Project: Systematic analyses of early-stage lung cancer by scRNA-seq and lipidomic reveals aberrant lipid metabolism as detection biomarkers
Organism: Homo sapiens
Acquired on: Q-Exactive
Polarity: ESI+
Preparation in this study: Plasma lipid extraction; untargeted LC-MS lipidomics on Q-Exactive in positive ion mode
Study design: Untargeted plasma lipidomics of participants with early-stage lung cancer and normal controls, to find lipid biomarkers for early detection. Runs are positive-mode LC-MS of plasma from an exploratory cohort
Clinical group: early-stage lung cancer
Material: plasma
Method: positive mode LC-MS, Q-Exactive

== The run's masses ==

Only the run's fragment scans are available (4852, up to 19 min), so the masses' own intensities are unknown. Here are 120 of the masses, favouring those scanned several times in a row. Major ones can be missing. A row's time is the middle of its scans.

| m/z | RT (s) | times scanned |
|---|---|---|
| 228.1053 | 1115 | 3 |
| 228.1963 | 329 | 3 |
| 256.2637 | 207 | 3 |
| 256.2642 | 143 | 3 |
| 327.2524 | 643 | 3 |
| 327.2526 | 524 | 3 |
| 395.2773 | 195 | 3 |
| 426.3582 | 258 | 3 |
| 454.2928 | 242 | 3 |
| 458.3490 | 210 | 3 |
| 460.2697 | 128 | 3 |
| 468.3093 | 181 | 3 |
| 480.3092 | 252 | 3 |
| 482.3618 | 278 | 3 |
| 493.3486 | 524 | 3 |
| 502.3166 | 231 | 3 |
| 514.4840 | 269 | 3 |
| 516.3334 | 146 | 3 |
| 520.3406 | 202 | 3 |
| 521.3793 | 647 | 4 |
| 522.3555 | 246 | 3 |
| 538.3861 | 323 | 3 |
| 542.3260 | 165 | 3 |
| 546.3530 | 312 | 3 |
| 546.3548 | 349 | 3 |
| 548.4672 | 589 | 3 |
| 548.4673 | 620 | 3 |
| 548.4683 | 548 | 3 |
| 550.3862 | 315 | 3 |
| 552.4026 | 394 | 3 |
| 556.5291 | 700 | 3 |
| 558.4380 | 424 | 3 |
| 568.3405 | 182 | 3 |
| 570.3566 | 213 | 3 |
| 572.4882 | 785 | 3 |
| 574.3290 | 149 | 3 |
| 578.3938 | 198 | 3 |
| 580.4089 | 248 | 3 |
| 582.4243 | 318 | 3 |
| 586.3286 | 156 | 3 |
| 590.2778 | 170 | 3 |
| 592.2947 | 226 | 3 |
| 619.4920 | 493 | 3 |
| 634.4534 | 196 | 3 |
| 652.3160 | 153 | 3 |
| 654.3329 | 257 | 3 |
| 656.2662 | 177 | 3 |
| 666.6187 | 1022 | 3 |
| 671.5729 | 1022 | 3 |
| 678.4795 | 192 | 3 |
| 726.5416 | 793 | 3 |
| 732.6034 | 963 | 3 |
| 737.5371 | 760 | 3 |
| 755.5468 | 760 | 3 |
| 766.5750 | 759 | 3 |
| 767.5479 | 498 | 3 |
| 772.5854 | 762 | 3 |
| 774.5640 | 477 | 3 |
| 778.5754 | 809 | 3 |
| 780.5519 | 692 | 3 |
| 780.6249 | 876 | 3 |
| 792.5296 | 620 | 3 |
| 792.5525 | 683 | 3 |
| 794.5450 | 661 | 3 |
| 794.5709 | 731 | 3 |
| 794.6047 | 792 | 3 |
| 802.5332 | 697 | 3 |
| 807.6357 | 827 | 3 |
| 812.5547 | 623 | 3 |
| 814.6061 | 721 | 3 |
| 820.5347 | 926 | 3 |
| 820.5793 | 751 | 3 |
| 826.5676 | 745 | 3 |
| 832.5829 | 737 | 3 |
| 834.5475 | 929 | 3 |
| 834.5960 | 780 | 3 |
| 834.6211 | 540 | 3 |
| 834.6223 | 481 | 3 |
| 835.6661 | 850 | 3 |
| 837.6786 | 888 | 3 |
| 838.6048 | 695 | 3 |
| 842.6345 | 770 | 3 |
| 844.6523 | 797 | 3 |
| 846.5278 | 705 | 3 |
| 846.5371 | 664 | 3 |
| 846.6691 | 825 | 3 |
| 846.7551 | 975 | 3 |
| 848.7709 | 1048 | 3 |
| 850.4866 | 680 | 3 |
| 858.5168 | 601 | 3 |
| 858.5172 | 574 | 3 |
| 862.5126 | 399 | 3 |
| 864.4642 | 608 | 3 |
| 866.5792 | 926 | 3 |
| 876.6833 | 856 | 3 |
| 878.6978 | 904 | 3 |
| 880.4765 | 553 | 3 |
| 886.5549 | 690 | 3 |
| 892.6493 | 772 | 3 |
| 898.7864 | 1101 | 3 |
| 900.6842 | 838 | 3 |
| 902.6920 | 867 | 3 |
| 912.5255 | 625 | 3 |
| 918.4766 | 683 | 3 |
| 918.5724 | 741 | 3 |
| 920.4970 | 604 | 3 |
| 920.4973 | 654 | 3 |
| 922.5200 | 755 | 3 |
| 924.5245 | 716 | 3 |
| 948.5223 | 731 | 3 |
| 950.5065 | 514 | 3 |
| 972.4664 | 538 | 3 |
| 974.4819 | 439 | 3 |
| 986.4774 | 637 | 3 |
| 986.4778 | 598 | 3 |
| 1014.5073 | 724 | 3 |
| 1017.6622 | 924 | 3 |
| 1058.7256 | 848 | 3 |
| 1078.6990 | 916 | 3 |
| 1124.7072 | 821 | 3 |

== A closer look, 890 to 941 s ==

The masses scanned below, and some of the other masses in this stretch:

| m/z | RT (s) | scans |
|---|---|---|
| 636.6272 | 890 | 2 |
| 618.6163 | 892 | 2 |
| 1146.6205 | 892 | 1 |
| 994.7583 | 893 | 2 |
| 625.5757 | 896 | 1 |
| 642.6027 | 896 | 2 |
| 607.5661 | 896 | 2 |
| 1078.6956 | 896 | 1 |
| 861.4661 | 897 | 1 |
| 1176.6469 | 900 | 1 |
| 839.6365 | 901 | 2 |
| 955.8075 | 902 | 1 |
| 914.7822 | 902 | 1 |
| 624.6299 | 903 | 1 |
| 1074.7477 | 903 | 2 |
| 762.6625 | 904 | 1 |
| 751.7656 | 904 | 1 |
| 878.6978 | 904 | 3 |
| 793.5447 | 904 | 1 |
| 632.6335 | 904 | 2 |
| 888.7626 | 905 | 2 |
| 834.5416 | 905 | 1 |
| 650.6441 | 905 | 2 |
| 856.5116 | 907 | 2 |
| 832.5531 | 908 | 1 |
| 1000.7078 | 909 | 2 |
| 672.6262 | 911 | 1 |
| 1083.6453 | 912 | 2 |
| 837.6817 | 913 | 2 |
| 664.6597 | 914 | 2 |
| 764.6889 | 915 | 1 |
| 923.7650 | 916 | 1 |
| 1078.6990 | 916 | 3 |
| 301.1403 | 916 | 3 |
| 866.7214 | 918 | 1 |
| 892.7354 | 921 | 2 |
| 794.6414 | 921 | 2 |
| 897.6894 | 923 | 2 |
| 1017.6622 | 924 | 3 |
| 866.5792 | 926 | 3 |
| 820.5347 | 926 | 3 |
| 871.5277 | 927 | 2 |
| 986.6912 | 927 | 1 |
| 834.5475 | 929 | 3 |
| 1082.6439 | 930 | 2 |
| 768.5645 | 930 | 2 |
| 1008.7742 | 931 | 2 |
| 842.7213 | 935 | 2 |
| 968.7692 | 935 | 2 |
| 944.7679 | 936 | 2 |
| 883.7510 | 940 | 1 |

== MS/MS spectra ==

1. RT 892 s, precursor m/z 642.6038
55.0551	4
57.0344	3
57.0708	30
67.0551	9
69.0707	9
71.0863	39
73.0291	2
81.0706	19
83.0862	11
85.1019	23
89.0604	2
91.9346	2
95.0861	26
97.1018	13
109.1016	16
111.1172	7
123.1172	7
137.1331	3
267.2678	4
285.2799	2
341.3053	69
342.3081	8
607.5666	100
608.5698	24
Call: Level 3: DG 18:0_18:0 | C39H76O5 | [M+NH4]+.
Assigned peaks: m/z 57.0708 C4H9+; m/z 67.0551 C5H7+; m/z 69.0707 C5H9+; m/z 71.0863 C5H11+; m/z 81.0706 C6H9+; m/z 83.0862 C6H11+; m/z 85.1019 C6H13+; m/z 95.0861 C7H11+; m/z 97.1018 C7H13+; m/z 109.1016 C8H13+; m/z 111.1172 C8H15+; m/z 123.1172 C9H15+; m/z 341.3053 C21H41O3+; m/z 607.5666 C39H75O4+ loss of H2O + NH3

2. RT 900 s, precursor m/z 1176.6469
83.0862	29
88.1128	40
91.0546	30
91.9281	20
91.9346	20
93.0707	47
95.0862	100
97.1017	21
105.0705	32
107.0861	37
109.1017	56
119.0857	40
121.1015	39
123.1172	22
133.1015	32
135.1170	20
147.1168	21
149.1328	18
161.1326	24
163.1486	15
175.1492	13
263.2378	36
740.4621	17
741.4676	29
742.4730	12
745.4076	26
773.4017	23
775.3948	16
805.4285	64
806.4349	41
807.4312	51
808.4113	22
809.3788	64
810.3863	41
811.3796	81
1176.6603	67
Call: Small ions: 163.1486 C12H19+, 149.1328 C11H17+, 135.1170 C10H15+, 133.1015 C10H13+, 123.1172 C9H15+, 121.1015 C9H13+, 119.0857 C9H11+, 109.1017 C8H13+, 107.0861 C8H11+, 105.0705 C8H9+, 97.1017 C7H13+, 95.0862 C7H11+, 93.0707 C7H9+, 91.0546 C7H7+, 88.1128 C5H14N+, 83.0862 C6H11+. Often a marker: 91.0546 (benzyl or tropylium); isomers are possible. No confident formula. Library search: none.

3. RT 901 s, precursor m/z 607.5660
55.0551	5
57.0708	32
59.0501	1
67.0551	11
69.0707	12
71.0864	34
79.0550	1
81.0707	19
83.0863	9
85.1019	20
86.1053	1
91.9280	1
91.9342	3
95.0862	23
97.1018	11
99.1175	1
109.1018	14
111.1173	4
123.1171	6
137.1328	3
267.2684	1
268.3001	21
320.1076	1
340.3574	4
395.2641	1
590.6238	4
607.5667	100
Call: Appears at about the same time as scan 1, and the two masses fit one molecule, C39H76O5, as [M+NH4]+ there and [M+H-H2O]+ here. The ion is then C39H75O4+.
Assigned peaks: m/z 55.0551 C4H7+; m/z 57.0708 C4H9+; m/z 59.0501 C3H7O+; m/z 67.0551 C5H7+; m/z 69.0707 C5H9+; m/z 71.0864 C5H11+; m/z 81.0707 C6H9+; m/z 83.0863 C6H11+; m/z 85.1019 C6H13+; m/z 95.0862 C7H11+; m/z 97.1018 C7H13+; m/z 109.1018 C8H13+; m/z 111.1173 C8H15+; m/z 123.1171 C9H15+; m/z 137.1328 C10H17+; m/z 607.5667 precursor

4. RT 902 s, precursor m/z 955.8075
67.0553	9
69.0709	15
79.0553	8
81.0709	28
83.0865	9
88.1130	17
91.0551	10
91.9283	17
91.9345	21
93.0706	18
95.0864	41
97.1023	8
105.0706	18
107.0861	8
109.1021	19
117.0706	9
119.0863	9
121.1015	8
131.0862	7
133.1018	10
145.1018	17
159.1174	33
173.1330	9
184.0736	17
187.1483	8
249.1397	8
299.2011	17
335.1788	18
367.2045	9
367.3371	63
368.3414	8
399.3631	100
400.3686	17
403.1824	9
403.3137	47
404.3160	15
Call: Best ion formula, uncertain: C59H107N2O7+. This ion alone may not settle the call. (p = 0.88).
Assigned peaks: m/z 67.0553 C5H7+; m/z 69.0709 C5H9+; m/z 79.0553 C6H7+; m/z 81.0709 C6H9+; m/z 83.0865 C6H11+; m/z 88.1130 C5H14N+; m/z 91.0551 C7H7+; m/z 93.0706 C7H9+; m/z 95.0864 C7H11+; m/z 97.1023 C7H13+; m/z 105.0706 C8H9+; m/z 107.0861 C8H11+; m/z 109.1021 C8H13+; m/z 117.0706 C9H9+; m/z 119.0863 C9H11+; m/z 121.1015 C9H13+; m/z 131.0862 C10H11+; m/z 133.1018 C10H13+; m/z 145.1018 C11H13+; m/z 159.1174 C12H15+; m/z 173.1330 C13H17+; m/z 187.1483 C14H19+; m/z 249.1397 C17H17N2+; m/z 299.2011 C20H27O2+; m/z 367.2045 C22H27N2O3+; m/z 367.3371 C27H43+; m/z 403.3137 C28H39N2+

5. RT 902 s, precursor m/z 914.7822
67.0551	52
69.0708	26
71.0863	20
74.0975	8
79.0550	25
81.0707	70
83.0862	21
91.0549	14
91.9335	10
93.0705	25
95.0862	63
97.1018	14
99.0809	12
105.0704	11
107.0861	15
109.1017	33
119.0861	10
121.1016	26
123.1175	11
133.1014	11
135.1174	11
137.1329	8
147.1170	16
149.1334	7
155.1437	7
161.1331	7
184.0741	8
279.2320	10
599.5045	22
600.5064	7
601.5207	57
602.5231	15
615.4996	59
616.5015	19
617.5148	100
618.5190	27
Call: Best ion formula, uncertain: C57H104NO7+.
Assigned peaks: m/z 67.0551 C5H7+; m/z 69.0708 C5H9+; m/z 71.0863 C5H11+; m/z 79.0550 C6H7+; m/z 81.0707 C6H9+; m/z 83.0862 C6H11+; m/z 91.0549 C7H7+; m/z 93.0705 C7H9+; m/z 95.0862 C7H11+; m/z 97.1018 C7H13+; m/z 99.0809 C6H11O+; m/z 105.0704 C8H9+; m/z 107.0861 C8H11+; m/z 109.1017 C8H13+; m/z 119.0861 C9H11+; m/z 121.1016 C9H13+; m/z 123.1175 C9H15+; m/z 133.1014 C10H13+; m/z 135.1174 C10H15+; m/z 137.1329 C10H17+; m/z 147.1170 C11H15+; m/z 149.1334 C11H17+; m/z 155.1437 C10H19O+; m/z 161.1331 C12H17+; m/z 279.2320 C18H31O2+; m/z 599.5045 C39H67O4+; m/z 601.5207 C39H69O4+; m/z 615.4996 C39H67O5+; m/z 617.5148 C39H69O5+

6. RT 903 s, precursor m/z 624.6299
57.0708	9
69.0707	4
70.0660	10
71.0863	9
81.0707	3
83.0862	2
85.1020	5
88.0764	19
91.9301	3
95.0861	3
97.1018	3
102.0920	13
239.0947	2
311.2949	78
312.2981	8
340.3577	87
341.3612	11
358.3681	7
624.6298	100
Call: [M+H]+ of C40H81NO3; a weak lead is 2-[2-hydroxyethyl(octadecyl)amino]ethyl octadecanoate, CCCCCCCCCCCCCCCCCCN(CCO)CCOC(=O)CCCCCCCCCCCCCCCCC or something close to it. (p = 0.70).
Assigned peaks: m/z 57.0708 C4H9+; m/z 69.0707 C5H9+; m/z 70.0660 C4H8N+; m/z 71.0863 C5H11+; m/z 85.1020 C6H13+; m/z 88.0764 C4H10NO+; m/z 102.0920 C5H12NO+; m/z 311.2949 C20H39O2+; m/z 340.3577 C22H46NO+; m/z 358.3681 C22H48NO2+; m/z 624.6298 precursor

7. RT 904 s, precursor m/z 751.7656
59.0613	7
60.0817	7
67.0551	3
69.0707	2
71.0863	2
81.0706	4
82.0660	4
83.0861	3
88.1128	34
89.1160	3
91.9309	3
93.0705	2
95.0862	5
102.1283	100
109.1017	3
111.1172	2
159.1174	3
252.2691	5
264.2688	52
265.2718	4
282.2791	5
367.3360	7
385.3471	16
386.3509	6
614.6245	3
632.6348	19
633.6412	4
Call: A weak lead: Cer 48:1;O2, C48H95NO3, [M+NH4]+. (p = 0.56).
Assigned peaks: m/z 59.0613 C2H7N2+; m/z 60.0817 C3H10N+; m/z 88.1128 C5H14N+; m/z 95.0862 C7H11+; m/z 102.1283 C6H16N+; m/z 252.2691 C17H34N+; m/z 264.2688 C18H34N+; m/z 282.2791 C18H36NO+

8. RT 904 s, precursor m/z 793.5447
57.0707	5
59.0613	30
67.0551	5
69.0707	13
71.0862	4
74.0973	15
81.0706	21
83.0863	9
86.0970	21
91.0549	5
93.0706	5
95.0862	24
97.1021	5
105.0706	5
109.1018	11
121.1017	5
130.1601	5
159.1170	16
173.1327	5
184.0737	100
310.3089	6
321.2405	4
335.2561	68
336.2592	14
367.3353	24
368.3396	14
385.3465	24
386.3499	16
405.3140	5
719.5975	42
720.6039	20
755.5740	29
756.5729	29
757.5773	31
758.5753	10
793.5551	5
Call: Small ions: 121.1017 C9H13+, 109.1018 C8H13+, 95.0862 C7H11+, 86.0970 C5H12N+, 83.0863 C6H11+, 81.0706 C6H9+, 74.0973 C4H12N+, 69.0707 C5H9+, 67.0551 C5H7+, 59.0613 C2H7N2+, 57.0707 C4H9+. No confident formula. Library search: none.

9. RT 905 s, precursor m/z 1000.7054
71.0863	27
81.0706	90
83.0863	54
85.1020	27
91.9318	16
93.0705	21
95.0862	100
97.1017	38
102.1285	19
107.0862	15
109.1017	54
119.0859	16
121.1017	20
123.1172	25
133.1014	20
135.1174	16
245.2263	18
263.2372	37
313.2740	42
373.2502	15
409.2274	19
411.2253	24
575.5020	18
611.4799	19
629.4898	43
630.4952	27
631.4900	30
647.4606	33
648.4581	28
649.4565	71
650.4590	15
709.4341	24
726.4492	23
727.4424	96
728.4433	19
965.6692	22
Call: Losses from the precursor: H2O + NH3 to 965.6692. Small ions: 135.1174 C10H15+, 133.1014 C10H13+, 123.1172 C9H15+, 121.1017 C9H13+, 119.0859 C9H11+, 109.1017 C8H13+, 107.0862 C8H11+, 102.1285 C6H16N+, 97.1017 C7H13+, 95.0862 C7H11+, 93.0705 C7H9+, 85.1020 C6H13+, 83.0863 C6H11+, 81.0706 C6H9+, 71.0863 C5H11+. No confident formula. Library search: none.

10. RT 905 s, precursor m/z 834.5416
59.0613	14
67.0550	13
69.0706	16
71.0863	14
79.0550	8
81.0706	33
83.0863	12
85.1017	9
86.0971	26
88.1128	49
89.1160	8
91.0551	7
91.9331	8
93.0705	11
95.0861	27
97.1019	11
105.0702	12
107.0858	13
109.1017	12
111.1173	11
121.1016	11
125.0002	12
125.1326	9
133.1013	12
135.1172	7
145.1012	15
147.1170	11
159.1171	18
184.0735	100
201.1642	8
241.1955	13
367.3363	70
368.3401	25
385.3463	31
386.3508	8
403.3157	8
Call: Small ions: 159.1171 C12H15+, 135.1172 C10H15+, 133.1013 C10H13+, 125.1326 C9H17+, 121.1016 C9H13+, 111.1173 C8H15+, 109.1017 C8H13+, 107.0858 C8H11+, 105.0702 C8H9+, 97.1019 C7H13+, 95.0861 C7H11+, 93.0705 C7H9+, 91.0551 C7H7+, 88.1128 C5H14N+, 86.0971 C5H12N+, 85.1017 C6H13+, 83.0863 C6H11+, 81.0706 C6H9+, 79.0550 C6H7+, 71.0863 C5H11+, 69.0706 C5H9+, 67.0550 C5H7+, 59.0613 C2H7N2+. No confident formula. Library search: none.

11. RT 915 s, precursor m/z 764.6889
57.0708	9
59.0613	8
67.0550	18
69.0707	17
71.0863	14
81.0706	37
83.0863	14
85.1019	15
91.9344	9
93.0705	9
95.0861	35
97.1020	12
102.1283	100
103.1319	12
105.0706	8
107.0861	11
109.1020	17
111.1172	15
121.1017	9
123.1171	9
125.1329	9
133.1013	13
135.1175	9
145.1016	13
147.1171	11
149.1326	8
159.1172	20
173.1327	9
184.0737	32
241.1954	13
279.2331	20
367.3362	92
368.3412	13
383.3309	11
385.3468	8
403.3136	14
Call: Small ions: 159.1172 C12H15+, 147.1171 C11H15+, 145.1016 C11H13+, 135.1175 C10H15+, 133.1013 C10H13+, 125.1329 C9H17+, 123.1171 C9H15+, 121.1017 C9H13+, 111.1172 C8H15+, 109.1020 C8H13+, 107.0861 C8H11+, 105.0706 C8H9+, 102.1283 C6H16N+, 97.1020 C7H13+, 95.0861 C7H11+, 93.0705 C7H9+, 85.1019 C6H13+, 83.0863 C6H11+, 81.0706 C6H9+, 71.0863 C5H11+, 69.0707 C5H9+, 67.0550 C5H7+, 59.0613 C2H7N2+, 57.0708 C4H9+. No confident formula. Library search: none.

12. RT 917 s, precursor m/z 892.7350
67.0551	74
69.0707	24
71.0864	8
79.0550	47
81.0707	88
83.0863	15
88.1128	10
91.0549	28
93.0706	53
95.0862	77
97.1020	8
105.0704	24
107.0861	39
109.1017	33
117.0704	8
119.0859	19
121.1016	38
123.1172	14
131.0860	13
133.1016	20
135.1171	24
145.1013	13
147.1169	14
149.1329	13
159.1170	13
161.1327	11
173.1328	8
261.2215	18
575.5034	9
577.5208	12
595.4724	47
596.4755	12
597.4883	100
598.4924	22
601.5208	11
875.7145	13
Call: triacylglycerol; TG 54:8; C57H94O6; [M+NH4]+.
Assigned peaks: m/z 67.0551 C5H7+; m/z 69.0707 C5H9+; m/z 71.0864 C5H11+; m/z 79.0550 C6H7+; m/z 81.0707 C6H9+; m/z 83.0863 C6H11+; m/z 88.1128 C5H14N+; m/z 91.0549 C7H7+; m/z 93.0706 C7H9+; m/z 95.0862 C7H11+; m/z 97.1020 C7H13+; m/z 105.0704 C8H9+; m/z 107.0861 C8H11+; m/z 109.1017 C8H13+; m/z 117.0704 C9H9+; m/z 119.0859 C9H11+; m/z 121.1016 C9H13+; m/z 123.1172 C9H15+; m/z 131.0860 C10H11+; m/z 133.1016 C10H13+; m/z 135.1171 C10H15+; m/z 145.1013 C11H13+; m/z 147.1169 C11H15+; m/z 149.1329 C11H17+; m/z 159.1170 C12H15+; m/z 161.1327 C12H17+; m/z 173.1328 C13H17+; m/z 261.2215 C18H29O+; m/z 575.5034 C37H67O4+; m/z 577.5208 C37H69O4+; m/z 595.4724 C39H63O4+; m/z 597.4883 C39H65O4+; m/z 601.5208 C39H69O4+; m/z 875.7145 C57H95O6+ loss of NH3

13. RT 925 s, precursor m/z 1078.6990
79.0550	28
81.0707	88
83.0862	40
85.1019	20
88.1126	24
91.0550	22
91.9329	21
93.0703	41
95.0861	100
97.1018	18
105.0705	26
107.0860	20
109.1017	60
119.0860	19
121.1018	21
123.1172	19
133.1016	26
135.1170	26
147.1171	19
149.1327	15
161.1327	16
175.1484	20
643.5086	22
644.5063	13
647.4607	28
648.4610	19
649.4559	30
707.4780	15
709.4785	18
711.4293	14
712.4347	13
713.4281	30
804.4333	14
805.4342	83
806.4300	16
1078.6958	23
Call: Small ions: 149.1327 C11H17+, 147.1171 C11H15+, 135.1170 C10H15+, 133.1016 C10H13+, 123.1172 C9H15+, 121.1018 C9H13+, 119.0860 C9H11+, 109.1017 C8H13+, 107.0860 C8H11+, 105.0705 C8H9+, 97.1018 C7H13+, 95.0861 C7H11+, 93.0703 C7H9+, 91.0550 C7H7+, 88.1126 C5H14N+, 85.1019 C6H13+, 83.0862 C6H11+, 81.0707 C6H9+, 79.0550 C6H7+. Often a marker: 91.0550 (benzyl or tropylium); isomers are possible. No confident formula. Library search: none.

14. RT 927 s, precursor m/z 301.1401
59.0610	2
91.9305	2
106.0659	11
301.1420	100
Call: Best ion formula, uncertain: C16H22NaO4+. A better scan would help confirm this.

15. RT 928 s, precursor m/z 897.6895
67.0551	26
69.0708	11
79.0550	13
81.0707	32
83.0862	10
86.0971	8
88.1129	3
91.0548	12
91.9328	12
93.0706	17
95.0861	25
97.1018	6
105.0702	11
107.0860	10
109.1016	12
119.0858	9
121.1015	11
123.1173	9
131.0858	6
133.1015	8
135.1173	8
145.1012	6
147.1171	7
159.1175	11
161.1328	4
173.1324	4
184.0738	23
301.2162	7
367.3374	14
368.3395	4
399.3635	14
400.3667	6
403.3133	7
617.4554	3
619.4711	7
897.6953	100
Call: Elutes with scan 12, and the two masses fit one molecule, C57H94O6, as [M+NH4]+ there and [M+Na]+ here. From this scan alone: Small ions: 161.1328 C12H17+, 159.1175 C12H15+, 147.1171 C11H15+, 135.1173 C10H15+, 133.1015 C10H13+, 131.0858 C10H11+, 123.1173 C9H15+, 121.1015 C9H13+, 119.0858 C9H11+, 109.1016 C8H13+, 107.0860 C8H11+, 105.0702 C8H9+, 97.1018 C7H13+, 95.0861 C7H11+, 93.0706 C7H9+, 91.0548 C7H7+, 88.1129 C5H14N+, 86.0971 C5H12N+, 83.0862 C6H11+, 81.0707 C6H9+, 79.0550 C6H7+, 69.0708 C5H9+, 67.0551 C5H7+. Often a marker: 91.0548 (benzyl or tropylium); isomers are possible. No confident formula. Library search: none.

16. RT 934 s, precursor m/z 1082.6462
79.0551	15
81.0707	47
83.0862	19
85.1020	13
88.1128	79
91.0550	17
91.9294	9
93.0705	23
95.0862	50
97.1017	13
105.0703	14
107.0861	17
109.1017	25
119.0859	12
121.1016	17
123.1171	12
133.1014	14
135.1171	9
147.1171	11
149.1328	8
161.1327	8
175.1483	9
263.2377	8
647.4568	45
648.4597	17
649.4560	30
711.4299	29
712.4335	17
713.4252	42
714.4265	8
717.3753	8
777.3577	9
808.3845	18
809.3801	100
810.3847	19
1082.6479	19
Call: Small ions: 149.1328 C11H17+, 147.1171 C11H15+, 135.1171 C10H15+, 133.1014 C10H13+, 123.1171 C9H15+, 121.1016 C9H13+, 119.0859 C9H11+, 109.1017 C8H13+, 107.0861 C8H11+, 105.0703 C8H9+, 97.1017 C7H13+, 95.0862 C7H11+, 93.0705 C7H9+, 91.0550 C7H7+, 88.1128 C5H14N+, 85.1020 C6H13+, 83.0862 C6H11+, 81.0707 C6H9+, 79.0551 C6H7+. Often a marker: 91.0550 (benzyl or tropylium); isomers are possible. No confident formula. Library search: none.

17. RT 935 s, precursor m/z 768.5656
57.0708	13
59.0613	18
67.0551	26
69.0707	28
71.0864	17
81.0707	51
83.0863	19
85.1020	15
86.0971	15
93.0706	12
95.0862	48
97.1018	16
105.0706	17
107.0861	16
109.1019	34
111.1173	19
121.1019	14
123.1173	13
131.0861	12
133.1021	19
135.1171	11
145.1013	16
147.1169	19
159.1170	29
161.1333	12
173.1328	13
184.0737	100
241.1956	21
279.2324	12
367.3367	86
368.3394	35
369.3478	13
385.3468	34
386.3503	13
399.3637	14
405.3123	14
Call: Small ions: 161.1333 C12H17+, 135.1171 C10H15+, 133.1021 C10H13+, 131.0861 C10H11+, 123.1173 C9H15+, 121.1019 C9H13+, 111.1173 C8H15+, 109.1019 C8H13+, 107.0861 C8H11+, 105.0706 C8H9+, 97.1018 C7H13+, 95.0862 C7H11+, 93.0706 C7H9+, 86.0971 C5H12N+, 85.1020 C6H13+, 83.0863 C6H11+, 81.0707 C6H9+, 71.0864 C5H11+, 69.0707 C5H9+, 67.0551 C5H7+, 59.0613 C2H7N2+, 57.0708 C4H9+. No confident formula. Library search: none.

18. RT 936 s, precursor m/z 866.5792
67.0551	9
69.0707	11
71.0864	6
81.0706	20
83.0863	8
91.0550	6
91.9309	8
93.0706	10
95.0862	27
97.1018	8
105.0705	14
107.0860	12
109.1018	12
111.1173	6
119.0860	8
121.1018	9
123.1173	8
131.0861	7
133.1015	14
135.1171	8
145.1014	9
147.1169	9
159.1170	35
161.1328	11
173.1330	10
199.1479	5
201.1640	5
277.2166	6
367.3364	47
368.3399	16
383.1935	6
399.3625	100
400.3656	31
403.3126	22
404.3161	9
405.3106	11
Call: Small ions: 173.1330 C13H17+, 161.1328 C12H17+, 145.1014 C11H13+, 135.1171 C10H15+, 133.1015 C10H13+, 131.0861 C10H11+, 123.1173 C9H15+, 121.1018 C9H13+, 119.0860 C9H11+, 111.1173 C8H15+, 109.1018 C8H13+, 107.0860 C8H11+, 105.0705 C8H9+, 97.1018 C7H13+, 95.0862 C7H11+, 93.0706 C7H9+, 91.0550 C7H7+, 83.0863 C6H11+, 81.0706 C6H9+, 71.0864 C5H11+, 69.0707 C5H9+, 67.0551 C5H7+. No confident formula. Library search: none.

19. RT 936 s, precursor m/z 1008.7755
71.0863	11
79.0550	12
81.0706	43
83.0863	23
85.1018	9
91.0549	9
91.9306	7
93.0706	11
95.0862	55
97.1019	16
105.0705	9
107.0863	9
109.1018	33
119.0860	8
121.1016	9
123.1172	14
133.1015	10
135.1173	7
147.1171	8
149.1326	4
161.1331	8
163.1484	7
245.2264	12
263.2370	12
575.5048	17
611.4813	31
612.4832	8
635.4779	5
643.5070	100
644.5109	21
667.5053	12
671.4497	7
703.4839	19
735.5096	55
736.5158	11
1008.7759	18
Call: Small ions: 163.1484 C12H19+, 161.1331 C12H17+, 147.1171 C11H15+, 135.1173 C10H15+, 133.1015 C10H13+, 123.1172 C9H15+, 121.1016 C9H13+, 119.0860 C9H11+, 109.1018 C8H13+, 107.0863 C8H11+, 105.0705 C8H9+, 97.1019 C7H13+, 95.0862 C7H11+, 93.0706 C7H9+, 91.0549 C7H7+, 85.1018 C6H13+, 83.0863 C6H11+, 81.0706 C6H9+, 79.0550 C6H7+, 71.0863 C5H11+. No confident formula. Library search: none.

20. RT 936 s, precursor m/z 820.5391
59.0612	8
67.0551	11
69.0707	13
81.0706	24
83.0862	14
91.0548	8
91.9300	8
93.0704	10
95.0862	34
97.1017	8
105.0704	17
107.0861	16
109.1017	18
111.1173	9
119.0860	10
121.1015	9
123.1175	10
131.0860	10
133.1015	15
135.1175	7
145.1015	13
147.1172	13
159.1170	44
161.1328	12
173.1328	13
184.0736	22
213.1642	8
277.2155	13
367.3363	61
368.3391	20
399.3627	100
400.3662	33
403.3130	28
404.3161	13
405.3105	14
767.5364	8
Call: Small ions: 161.1328 C12H17+, 147.1172 C11H15+, 145.1015 C11H13+, 135.1175 C10H15+, 133.1015 C10H13+, 131.0860 C10H11+, 123.1175 C9H15+, 121.1015 C9H13+, 119.0860 C9H11+, 111.1173 C8H15+, 109.1017 C8H13+, 107.0861 C8H11+, 105.0704 C8H9+, 97.1017 C7H13+, 95.0862 C7H11+, 93.0704 C7H9+, 91.0548 C7H7+, 83.0862 C6H11+, 81.0706 C6H9+, 69.0707 C5H9+, 67.0551 C5H7+, 59.0612 C2H7N2+. No confident formula. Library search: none.

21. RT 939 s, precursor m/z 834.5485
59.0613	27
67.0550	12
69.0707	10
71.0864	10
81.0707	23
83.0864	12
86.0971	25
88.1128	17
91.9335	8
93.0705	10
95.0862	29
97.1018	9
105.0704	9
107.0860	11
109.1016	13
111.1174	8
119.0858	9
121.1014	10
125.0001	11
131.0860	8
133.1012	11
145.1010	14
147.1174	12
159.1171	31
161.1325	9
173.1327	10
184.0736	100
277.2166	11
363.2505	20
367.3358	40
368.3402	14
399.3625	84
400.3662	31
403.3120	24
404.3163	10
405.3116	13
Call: Small ions: 147.1174 C11H15+, 131.0860 C10H11+, 121.1014 C9H13+, 119.0858 C9H11+, 111.1174 C8H15+, 109.1016 C8H13+, 107.0860 C8H11+, 105.0704 C8H9+, 97.1018 C7H13+, 95.0862 C7H11+, 93.0705 C7H9+, 88.1128 C5H14N+, 86.0971 C5H12N+, 83.0864 C6H11+, 81.0707 C6H9+, 71.0864 C5H11+, 69.0707 C5H9+, 67.0550 C5H7+, 59.0613 C2H7N2+. No confident formula. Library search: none.

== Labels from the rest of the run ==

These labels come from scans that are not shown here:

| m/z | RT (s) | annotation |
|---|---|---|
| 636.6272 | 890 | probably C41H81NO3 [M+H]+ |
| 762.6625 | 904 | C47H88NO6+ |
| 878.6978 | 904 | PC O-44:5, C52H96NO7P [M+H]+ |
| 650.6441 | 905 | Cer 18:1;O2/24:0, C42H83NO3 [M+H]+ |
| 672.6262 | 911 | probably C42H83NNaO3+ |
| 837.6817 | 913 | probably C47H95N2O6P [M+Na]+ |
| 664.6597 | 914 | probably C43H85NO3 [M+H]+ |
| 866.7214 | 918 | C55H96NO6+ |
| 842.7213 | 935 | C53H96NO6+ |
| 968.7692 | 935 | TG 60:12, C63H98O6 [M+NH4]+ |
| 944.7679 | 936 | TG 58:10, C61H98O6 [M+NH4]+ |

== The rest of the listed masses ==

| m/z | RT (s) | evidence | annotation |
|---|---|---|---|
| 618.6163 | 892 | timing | probably [M+H-H2O]+ of the molecule that gives 636.6272 (C41H81NO3) |
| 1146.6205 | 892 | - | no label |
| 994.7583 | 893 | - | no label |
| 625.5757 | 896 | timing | probably [M+H]+ of the molecule that gives 642.6027 (DG 18:0_18:0) |
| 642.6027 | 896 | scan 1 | DG 18:0_18:0, C39H76O5 [M+NH4]+ |
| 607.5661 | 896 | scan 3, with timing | probably [M+H-H2O]+ of the molecule that gives 642.6027 (DG 18:0_18:0) |
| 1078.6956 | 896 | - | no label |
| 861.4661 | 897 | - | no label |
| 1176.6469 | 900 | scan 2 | no label |
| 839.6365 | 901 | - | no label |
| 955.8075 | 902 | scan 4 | tentatively C59H107N2O7+ |
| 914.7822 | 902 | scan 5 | tentatively C57H104NO7+ |
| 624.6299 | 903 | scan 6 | tentatively 2-[2-hydroxyethyl(octadecyl)amino]ethyl octadecanoate or an isomer, C40H81NO3 [M+H]+, usually a lab contaminant |
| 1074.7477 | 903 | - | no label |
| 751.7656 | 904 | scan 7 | tentatively Cer 48:1;O2, C48H95NO3 [M+NH4]+ |
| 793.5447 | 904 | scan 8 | no label |
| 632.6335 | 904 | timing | probably [M+H-H2O]+ of the molecule that gives 650.6441 (Cer 18:1;O2/24:0) |
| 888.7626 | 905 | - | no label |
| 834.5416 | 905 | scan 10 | no label |
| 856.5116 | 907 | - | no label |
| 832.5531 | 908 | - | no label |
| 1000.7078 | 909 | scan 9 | no label |
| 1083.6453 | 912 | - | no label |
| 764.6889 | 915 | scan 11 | no label |
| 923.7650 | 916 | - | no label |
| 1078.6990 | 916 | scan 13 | no label |
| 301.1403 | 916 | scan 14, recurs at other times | tentatively C16H22NaO4+ (perhaps background, or a peak's tail) |
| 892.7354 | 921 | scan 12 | TG 54:8, C57H94O6 [M+NH4]+ |
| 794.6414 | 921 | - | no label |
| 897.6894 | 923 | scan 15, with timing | probably [M+Na]+ of the molecule that gives 892.7354 (TG 54:8) |
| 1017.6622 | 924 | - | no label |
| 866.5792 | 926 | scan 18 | no label |
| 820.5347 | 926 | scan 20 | no label |
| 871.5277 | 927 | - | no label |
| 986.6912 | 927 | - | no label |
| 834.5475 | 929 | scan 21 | no label |
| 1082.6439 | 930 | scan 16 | no label |
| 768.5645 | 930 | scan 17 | no label |
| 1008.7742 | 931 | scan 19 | no label |
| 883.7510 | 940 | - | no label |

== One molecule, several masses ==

- At 890 s, 2 masses probably come from one molecule, C41H81NO3: 636.6272 [M+H]+ and 618.6163 [M+H-H2O]+.
- At 896 s, 3 masses probably come from one molecule, DG 18:0_18:0 (C39H76O5): 642.6027 [M+NH4]+, 625.5757 [M+H]+ and 607.5661 [M+H-H2O]+.
- At 905 s, 2 masses probably come from one molecule, Cer 18:1;O2/24:0 (C42H83NO3): 650.6441 [M+H]+ and 632.6335 [M+H-H2O]+.
- At 921 s, 2 masses probably come from one molecule, TG 54:8 (C57H94O6): 892.7354 [M+NH4]+ and 897.6894 [M+Na]+.